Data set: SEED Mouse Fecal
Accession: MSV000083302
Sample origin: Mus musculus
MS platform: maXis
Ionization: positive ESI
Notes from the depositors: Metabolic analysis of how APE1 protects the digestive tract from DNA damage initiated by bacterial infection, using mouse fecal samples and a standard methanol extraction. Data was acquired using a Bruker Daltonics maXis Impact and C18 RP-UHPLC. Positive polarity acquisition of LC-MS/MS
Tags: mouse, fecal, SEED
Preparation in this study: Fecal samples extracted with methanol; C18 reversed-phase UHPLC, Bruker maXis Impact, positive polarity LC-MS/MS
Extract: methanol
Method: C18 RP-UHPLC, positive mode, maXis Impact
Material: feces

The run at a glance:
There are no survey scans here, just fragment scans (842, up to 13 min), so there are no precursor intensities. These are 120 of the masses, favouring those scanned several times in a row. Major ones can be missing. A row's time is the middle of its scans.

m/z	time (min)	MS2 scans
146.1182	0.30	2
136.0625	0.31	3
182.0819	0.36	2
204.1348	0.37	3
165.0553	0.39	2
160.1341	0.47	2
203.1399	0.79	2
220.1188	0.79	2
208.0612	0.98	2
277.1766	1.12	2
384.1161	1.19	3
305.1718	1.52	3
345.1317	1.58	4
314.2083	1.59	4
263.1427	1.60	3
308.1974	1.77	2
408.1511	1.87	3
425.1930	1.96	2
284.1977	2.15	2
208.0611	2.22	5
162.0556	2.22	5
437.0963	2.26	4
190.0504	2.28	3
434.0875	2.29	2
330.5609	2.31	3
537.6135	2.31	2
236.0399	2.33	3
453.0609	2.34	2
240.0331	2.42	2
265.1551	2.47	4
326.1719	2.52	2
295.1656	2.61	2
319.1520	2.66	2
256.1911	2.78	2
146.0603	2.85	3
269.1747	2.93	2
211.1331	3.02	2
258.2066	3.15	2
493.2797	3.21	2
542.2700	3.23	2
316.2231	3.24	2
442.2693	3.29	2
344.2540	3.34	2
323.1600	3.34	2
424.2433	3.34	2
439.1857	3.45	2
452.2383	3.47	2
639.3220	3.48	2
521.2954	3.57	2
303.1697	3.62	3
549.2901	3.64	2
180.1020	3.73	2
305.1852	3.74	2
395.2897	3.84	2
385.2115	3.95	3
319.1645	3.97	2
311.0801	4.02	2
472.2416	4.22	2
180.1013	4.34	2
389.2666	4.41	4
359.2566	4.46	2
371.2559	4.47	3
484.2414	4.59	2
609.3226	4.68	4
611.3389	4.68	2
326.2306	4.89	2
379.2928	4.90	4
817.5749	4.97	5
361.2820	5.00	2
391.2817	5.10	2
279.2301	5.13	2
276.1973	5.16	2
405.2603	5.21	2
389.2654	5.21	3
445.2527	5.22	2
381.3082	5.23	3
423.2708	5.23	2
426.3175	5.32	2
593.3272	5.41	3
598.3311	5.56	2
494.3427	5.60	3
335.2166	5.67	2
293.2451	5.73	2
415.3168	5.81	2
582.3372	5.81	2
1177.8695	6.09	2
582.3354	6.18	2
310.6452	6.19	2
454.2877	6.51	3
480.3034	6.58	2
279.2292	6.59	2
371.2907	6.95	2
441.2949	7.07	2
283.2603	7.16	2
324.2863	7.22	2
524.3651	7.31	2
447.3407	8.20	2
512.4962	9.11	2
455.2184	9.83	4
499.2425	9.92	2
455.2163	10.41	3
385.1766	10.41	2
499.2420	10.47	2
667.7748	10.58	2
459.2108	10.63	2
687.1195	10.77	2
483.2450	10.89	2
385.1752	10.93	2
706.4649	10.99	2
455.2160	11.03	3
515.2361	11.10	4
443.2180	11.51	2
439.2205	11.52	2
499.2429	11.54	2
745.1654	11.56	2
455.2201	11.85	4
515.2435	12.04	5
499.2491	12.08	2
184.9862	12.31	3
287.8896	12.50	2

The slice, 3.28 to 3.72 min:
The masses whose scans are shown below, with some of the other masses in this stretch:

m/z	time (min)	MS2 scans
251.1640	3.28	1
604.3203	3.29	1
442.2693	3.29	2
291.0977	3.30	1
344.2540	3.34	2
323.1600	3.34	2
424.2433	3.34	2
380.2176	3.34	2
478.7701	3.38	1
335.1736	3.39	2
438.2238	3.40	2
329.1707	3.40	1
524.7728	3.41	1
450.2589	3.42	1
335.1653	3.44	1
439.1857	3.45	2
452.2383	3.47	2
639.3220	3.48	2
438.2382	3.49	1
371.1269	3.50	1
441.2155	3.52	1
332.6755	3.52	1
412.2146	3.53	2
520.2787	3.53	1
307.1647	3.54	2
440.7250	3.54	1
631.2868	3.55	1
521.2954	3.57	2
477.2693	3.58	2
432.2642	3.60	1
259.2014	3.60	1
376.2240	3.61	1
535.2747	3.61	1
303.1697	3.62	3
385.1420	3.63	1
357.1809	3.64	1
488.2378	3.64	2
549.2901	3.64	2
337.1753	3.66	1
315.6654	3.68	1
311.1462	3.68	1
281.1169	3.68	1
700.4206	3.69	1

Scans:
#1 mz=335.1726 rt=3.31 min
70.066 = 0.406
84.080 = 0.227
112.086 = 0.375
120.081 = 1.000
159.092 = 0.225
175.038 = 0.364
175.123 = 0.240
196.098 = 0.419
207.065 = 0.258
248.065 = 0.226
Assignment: Best ion formula, uncertain: C16H23N4O4+. This scan alone may not settle the call.
Peak formulas, by exact mass:
- 70.066: C4H8N+
- 84.080: C5H10N+
- 112.086: C5H10N3+
- 120.081: C8H10N+
- 159.092: C10H11N2+
- 175.038: C10H7O3+
- 175.123: C11H15N2+
- 207.065: C11H11O4+
- 248.065: C11H10N3O4+ loss of C5H13N
Chance of each structure for C16H22N4O4 [M+H]+:
- 0.10 COc1cc(C=CC(=O)NC2CCCN2C(=N)N)cc(OC)c1O (in silico)
- 0.90 other

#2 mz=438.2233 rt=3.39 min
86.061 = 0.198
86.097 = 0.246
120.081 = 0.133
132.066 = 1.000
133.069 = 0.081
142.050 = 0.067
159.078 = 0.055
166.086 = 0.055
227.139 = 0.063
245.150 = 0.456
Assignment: Small ions: 86.097 C5H12N+, 86.061 C4H8NO+.

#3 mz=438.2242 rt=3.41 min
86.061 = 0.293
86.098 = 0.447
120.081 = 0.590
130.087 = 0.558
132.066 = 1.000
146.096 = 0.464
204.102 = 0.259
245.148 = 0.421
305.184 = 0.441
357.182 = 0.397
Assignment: Small ions: 86.098 C5H12N+, 86.061 C4H8NO+.

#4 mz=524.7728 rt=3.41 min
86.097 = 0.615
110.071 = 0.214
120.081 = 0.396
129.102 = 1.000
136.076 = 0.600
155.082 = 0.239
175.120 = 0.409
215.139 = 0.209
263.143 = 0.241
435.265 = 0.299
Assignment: Small ions: 86.097 C5H12N+.

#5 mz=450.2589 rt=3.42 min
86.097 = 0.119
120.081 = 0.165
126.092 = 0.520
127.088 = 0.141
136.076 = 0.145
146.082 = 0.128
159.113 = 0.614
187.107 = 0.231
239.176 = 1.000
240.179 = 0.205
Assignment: Likely formula C23H35N3O6 ([M+H]+, ion C23H36N3O6+). This scan alone may not settle the call.
Peak formulas, by exact mass:
- 86.097: C5H12N+
- 120.081: C8H10N+
- 126.092: C7H12NO+
- 127.088: C6H11N2O+
- 136.076: C8H10NO+
- 146.082: C6H12NO3+
- 159.113: C7H15N2O2+
- 187.107: C8H15N2O3+

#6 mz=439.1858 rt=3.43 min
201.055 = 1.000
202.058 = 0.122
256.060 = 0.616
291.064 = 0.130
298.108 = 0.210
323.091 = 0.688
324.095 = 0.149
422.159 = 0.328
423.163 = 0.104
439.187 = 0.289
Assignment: Likely formula C24H26N2O6 ([M+H]+, ion C24H27N2O6+).
Peak formulas, by exact mass:
- 201.055: C12H9O3+
- 256.060: C14H10NO4+
- 291.064: C18H11O4+
- 298.108: C17H16NO4+
- 323.091: C19H15O5+
- 422.159: C24H24NO6+ loss of NH3
- 439.187: C24H27N2O6+ precursor

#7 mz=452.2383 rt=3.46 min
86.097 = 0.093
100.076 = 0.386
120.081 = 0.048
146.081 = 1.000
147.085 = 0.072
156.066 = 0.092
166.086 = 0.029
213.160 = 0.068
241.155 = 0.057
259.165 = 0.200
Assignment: Likely formula C22H33N3O7 ([M+H]+, ion C22H34N3O7+). Likely class: Carboxylic acids and derivatives.
Peak formulas, by exact mass:
- 86.097: C5H12N+
- 100.076: C5H10NO+
- 120.081: C8H10N+
- 146.081: C6H12NO3+
- 156.066: C7H10NO3+
- 213.160: C11H21N2O2+
- 241.155: C12H21N2O3+
- 259.165: C12H23N2O4+

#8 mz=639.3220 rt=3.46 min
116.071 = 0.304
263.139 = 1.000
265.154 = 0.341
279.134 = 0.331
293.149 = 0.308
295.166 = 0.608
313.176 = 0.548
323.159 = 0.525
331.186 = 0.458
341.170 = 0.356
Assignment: Likely formula C30H46N4O11 ([M+H]+, ion C30H47N4O11+). This scan alone may not settle the call.
Peak formulas, by exact mass:
- 116.071: C5H10NO2+
- 263.139: C14H19N2O3+
- 265.154: C14H21N2O3+
- 293.149: C15H21N2O4+
Chance of each structure for C30H46N4O11 [M+H]+:
- 0.15 CC(C)CC(NC(=O)C(NCC(=O)C(O)C(O)C(O)CO)C(C)O)C(=O)NC(Cc1ccccc1)C(=O)N1CCCC1C(=O)O (in silico)
- 0.85 other

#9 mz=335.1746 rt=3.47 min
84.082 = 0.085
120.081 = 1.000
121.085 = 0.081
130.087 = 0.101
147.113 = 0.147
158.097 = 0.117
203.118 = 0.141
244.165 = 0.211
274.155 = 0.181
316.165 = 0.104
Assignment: Best ion formula, uncertain: C18H27N2O2S+.
Peak formulas, by exact mass:
- 84.082: C5H10N+
- 120.081: C8H10N+
- 130.087: C6H12NO2+
- 147.113: C6H15N2O2+
- 158.097: C11H12N+
- 203.118: C12H15N2O+

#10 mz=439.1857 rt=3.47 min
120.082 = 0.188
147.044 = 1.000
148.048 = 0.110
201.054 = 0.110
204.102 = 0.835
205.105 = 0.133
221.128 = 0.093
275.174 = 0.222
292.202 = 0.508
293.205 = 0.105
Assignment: Best ion formula, uncertain: C24H27N2O6+. This scan alone may not settle the call.
Peak formulas, by exact mass:
- 120.082: C8H10N+
- 147.044: C9H7O2+
- 201.054: C12H9O3+
- 204.102: C12H14NO2+
- 221.128: C12H17N2O2+
- 275.174: C16H23N2O2+

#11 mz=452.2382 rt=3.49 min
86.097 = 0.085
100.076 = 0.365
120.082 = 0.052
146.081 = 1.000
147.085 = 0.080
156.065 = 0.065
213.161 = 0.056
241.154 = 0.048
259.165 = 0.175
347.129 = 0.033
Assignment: Likely formula C22H33N3O7 ([M+H]+, ion C22H34N3O7+). Likely class: Carboxylic acids and derivatives.
Peak formulas, by exact mass:
- 86.097: C5H12N+
- 100.076: C5H10NO+
- 120.082: C8H10N+
- 146.081: C6H12NO3+
- 156.065: C7H10NO3+
- 213.161: C11H21N2O2+
- 241.154: C12H21N2O3+
- 259.165: C12H23N2O4+

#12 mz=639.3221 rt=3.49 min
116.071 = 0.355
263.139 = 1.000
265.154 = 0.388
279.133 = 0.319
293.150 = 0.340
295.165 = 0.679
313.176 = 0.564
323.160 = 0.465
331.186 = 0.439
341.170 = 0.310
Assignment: Likely formula C30H46N4O11 ([M+H]+, ion C30H47N4O11+). This scan alone may not settle the call.
Peak formulas, by exact mass:
- 116.071: C5H10NO2+
- 263.139: C14H19N2O3+
- 265.154: C14H21N2O3+
- 279.133: C14H19N2O4+
- 295.165: C15H23N2O4+
Chance of each structure for C30H46N4O11 [M+H]+:
- 0.07 CC(C)CC(NC(=O)C(NCC(=O)C(O)C(O)C(O)CO)C(C)O)C(=O)NC(Cc1ccccc1)C(=O)N1CCCC1C(=O)O (in silico)
- 0.07 CCC(C)C(NC(=O)C(NCC(=O)C(O)C(O)C(O)CO)C(C)O)C(=O)NC(Cc1ccccc1)C(=O)N1CCCC1C(=O)O (in silico)
- 0.86 other

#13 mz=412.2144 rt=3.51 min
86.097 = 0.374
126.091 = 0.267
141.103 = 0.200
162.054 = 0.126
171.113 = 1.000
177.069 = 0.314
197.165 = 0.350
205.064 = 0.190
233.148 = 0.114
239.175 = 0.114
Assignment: Small ions: 86.097 C5H12N+.

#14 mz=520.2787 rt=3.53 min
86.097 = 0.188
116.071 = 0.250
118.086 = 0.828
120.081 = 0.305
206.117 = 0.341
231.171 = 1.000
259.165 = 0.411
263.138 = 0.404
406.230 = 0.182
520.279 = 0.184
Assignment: Best ion formula, uncertain: C26H39N4O7+. What was isolated is the M+1 isotope of that ion.

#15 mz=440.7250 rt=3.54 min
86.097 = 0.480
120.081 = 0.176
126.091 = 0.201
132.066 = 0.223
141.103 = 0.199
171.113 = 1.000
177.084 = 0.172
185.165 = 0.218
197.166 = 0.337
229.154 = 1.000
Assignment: Small ions: 86.097 C5H12N+.

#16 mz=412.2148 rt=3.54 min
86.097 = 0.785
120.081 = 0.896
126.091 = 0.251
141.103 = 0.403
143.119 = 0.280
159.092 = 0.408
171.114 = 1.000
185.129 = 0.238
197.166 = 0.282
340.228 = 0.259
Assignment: Small ions: 143.119 C7H15N2O+, 86.097 C5H12N+.

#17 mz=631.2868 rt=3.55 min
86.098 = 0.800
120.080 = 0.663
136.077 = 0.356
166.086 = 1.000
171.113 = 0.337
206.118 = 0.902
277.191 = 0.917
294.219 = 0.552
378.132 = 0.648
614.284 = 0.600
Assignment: Best ion formula, uncertain: C29H44N4NaO10+. This ion alone may not settle the call.
Peak formulas, by exact mass:
- 86.098: C5H12N+
- 120.080: C8H10N+
- 136.077: C8H10NO+
- 166.086: C9H12NO2+
- 206.118: C12H16NO2+

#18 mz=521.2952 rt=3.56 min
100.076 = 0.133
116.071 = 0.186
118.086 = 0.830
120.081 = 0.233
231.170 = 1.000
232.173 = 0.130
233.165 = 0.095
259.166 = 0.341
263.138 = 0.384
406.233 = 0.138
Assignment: Likely formula C26H40N4O7 ([M+H]+, ion C26H41N4O7+). Likely class: Carboxylic acids and derivatives. This scan alone may not settle the call.
Peak formulas, by exact mass:
- 100.076: C5H10NO+
- 116.071: C5H10NO2+
- 118.086: C5H12NO2+
- 120.081: C8H10N+
- 231.170: C11H23N2O3+
- 233.165: C14H21N2O+
- 263.138: C14H19N2O3+
- 406.233: C21H32N3O5+

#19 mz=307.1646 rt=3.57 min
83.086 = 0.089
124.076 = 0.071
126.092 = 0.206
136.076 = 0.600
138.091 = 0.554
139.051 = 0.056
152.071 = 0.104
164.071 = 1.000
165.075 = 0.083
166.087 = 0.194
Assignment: The ion is C16H23N2O4+.
Peak formulas, by exact mass:
- 83.086: C6H11+
- 124.076: C7H10NO+
- 126.092: C7H12NO+
- 136.076: C8H10NO+
- 138.091: C8H12NO+
- 139.051: C6H7N2O2+
- 152.071: C8H10NO2+
- 164.071: C9H10NO2+
- 166.087: C9H12NO2+

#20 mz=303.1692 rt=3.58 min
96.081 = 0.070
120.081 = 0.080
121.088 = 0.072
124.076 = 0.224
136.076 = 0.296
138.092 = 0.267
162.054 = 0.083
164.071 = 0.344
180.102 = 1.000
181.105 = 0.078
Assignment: Best ion formula, uncertain: C17H23N2O3+. This scan alone may not settle the call.
Peak formulas, by exact mass:
- 96.081: C6H10N+
- 120.081: C8H10N+
- 124.076: C7H10NO+
- 136.076: C8H10NO+
- 138.092: C8H12NO+
- 162.054: C9H8NO2+
- 164.071: C9H10NO2+
- 180.102: C10H14NO2+

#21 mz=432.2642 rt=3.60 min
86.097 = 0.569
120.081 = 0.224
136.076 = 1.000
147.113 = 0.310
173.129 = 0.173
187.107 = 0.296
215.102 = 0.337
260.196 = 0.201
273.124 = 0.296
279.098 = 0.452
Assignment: Small ions: 86.097 C5H12N+.

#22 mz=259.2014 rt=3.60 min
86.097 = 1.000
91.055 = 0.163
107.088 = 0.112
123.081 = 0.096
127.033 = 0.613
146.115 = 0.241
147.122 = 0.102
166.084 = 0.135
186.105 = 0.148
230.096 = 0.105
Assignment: Likely formula C13H26N2O3 ([M+H]+, ion C13H27N2O3+). This scan alone may not settle the call.
Peak formulas, by exact mass:
- 86.097: C5H12N+
- 91.055: C7H7+
- 123.081: C8H11O+
- 146.115: C7H16NO2+
Chance of each structure for C13H26N2O3 [M+H]+:
- 0.17 Leu-leu-ome, COC(=O)C(CC(C)C)NC(=O)C(N)CC(C)C
- 0.04 CCC(C)C(NC(=O)C(N)CC(C)C)C(=O)OC (in silico)
- 0.79 other

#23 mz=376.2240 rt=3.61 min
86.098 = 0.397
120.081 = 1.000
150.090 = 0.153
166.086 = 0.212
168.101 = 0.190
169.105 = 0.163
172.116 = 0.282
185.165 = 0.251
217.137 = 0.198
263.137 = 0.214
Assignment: Likely formula C17H33N3O4S ([M+H]+, ion C17H34N3O4S+). This scan alone may not settle the call.
Peak formulas, by exact mass:
- 86.098: C5H12N+
- 120.081: C8H10N+
- 150.090: C9H12NO+
- 166.086: C9H12NO2+
- 168.101: C9H14NO2+
- 169.105: C10H17S+
- 172.116: C9H18NS+
- 185.165: C10H21N2O+
- 217.137: C10H21N2OS+

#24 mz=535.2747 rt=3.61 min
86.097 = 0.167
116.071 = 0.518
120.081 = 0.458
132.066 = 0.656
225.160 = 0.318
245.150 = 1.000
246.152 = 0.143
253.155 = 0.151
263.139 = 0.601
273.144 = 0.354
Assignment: Likely formula C26H38N4O8 ([M+H]+, ion C26H39N4O8+). This scan alone may not settle the call.
Peak formulas, by exact mass:
- 86.097: C5H12N+
- 116.071: C5H10NO2+
- 120.081: C8H10N+
- 132.066: C5H10NO3+
- 225.160: C12H21N2O2+
- 245.150: C11H21N2O4+
- 253.155: C13H21N2O3+
- 263.139: C14H19N2O3+
- 273.144: C12H21N2O5+

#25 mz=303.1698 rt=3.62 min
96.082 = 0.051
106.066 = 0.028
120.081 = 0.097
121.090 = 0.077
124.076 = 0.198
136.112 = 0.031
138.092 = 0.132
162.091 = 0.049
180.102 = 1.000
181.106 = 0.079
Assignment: Best ion formula, uncertain: C17H23N2O3+.
Peak formulas, by exact mass:
- 96.082: C6H10N+
- 120.081: C8H10N+
- 124.076: C7H10NO+
- 138.092: C8H12NO+
- 162.091: C10H12NO+
- 180.102: C10H14NO2+

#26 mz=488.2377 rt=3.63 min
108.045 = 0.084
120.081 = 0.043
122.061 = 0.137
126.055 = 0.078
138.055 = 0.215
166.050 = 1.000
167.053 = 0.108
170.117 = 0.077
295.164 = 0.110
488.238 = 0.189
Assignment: Formula candidates: C23H39NO8P+ 0.21.

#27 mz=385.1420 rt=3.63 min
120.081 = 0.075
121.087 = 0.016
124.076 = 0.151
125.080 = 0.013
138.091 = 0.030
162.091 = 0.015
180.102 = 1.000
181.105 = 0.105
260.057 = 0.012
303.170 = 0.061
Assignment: Not annotated.

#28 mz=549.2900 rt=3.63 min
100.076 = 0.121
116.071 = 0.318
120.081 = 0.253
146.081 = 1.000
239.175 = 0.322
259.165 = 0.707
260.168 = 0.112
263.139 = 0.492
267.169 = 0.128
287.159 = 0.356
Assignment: Small ions: 116.071 C5H10NO2+.

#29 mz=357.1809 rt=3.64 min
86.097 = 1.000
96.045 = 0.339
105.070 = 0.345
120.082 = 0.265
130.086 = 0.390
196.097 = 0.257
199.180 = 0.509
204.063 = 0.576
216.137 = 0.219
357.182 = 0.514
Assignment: Small ions: 86.097 C5H12N+.

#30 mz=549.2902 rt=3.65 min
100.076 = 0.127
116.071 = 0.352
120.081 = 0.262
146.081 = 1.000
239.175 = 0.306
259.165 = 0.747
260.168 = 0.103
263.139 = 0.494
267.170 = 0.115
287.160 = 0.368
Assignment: Small ions: 116.071 C5H10NO2+.

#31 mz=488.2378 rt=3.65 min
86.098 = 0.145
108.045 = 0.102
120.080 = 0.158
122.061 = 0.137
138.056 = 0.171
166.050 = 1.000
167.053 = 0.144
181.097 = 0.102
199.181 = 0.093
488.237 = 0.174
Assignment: Small ions: 86.098 C5H12N+.

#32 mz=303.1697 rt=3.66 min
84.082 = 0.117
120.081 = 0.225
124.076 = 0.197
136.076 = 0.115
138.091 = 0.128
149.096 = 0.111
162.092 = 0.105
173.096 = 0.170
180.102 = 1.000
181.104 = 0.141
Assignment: Likely formula C17H22N2O3 ([M+H]+, ion C17H23N2O3+). This scan alone may not settle the call.
Peak formulas, by exact mass:
- 84.082: C5H10N+
- 120.081: C8H10N+
- 124.076: C7H10NO+
- 136.076: C8H10NO+
- 138.091: C8H12NO+
- 149.096: C10H13O+
- 162.092: C10H12NO+
- 173.096: C12H13O+
- 180.102: C10H14NO2+

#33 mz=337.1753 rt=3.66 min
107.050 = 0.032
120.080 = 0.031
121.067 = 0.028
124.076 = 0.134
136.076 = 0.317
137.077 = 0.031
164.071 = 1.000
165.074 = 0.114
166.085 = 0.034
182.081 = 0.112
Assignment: Best ion formula, uncertain: C17H25N2O5+.
Peak formulas, by exact mass:
- 124.076: C7H10NO+
- 136.076: C8H10NO+
- 164.071: C9H10NO2+
- 182.081: C9H12NO3+

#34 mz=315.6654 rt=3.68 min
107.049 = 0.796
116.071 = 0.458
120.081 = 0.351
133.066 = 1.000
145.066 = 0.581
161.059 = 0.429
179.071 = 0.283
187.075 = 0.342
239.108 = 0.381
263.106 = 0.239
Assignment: No annotation.

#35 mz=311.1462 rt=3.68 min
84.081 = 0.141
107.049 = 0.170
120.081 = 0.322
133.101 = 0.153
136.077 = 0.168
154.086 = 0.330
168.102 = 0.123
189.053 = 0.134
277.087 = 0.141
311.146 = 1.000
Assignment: Small ions: 84.081 C5H10N+.

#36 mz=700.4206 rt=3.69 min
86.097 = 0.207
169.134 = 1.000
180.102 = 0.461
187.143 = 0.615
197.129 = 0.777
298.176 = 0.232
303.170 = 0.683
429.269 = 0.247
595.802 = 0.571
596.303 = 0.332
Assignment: Small ions: 86.097 C5H12N+.

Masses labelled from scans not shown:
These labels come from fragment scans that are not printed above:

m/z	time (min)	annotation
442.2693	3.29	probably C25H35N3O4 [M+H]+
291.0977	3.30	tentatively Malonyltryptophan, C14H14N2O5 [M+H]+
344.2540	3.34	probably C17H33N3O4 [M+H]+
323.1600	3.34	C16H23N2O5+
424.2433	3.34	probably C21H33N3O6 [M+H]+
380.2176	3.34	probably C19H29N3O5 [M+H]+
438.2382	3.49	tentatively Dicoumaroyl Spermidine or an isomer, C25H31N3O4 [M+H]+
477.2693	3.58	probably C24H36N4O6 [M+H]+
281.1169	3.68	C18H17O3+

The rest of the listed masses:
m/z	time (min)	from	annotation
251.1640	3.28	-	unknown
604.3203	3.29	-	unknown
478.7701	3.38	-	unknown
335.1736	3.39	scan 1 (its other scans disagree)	tentatively C16H23N4O4+
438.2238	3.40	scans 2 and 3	unknown
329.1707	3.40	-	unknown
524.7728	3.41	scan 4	unknown
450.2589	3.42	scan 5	probably C23H35N3O6 [M+H]+
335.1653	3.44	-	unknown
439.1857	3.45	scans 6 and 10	probably C24H26N2O6 [M+H]+
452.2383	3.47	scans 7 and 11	probably C22H33N3O7 [M+H]+
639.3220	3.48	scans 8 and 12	probably C30H46N4O11 [M+H]+
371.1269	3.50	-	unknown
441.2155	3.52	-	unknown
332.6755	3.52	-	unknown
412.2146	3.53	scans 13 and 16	unknown
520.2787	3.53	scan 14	perhaps an isotope peak of C26H39N4O7+
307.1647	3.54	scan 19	C16H23N2O4+
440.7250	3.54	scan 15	unknown
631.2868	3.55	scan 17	tentatively C29H44N4NaO10+
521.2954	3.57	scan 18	probably C26H40N4O7 [M+H]+
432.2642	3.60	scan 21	unknown
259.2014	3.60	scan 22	probably C13H26N2O3 [M+H]+
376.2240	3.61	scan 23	probably C17H33N3O4S [M+H]+
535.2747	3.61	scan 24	probably C26H38N4O8 [M+H]+
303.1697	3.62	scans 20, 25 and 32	probably C17H22N2O3 [M+H]+
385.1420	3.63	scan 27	unknown
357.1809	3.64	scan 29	unknown
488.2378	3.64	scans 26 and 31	unknown
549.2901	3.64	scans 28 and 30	unknown
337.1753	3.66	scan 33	tentatively C17H25N2O5+
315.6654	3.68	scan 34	unknown
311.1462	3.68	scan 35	unknown
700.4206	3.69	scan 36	unknown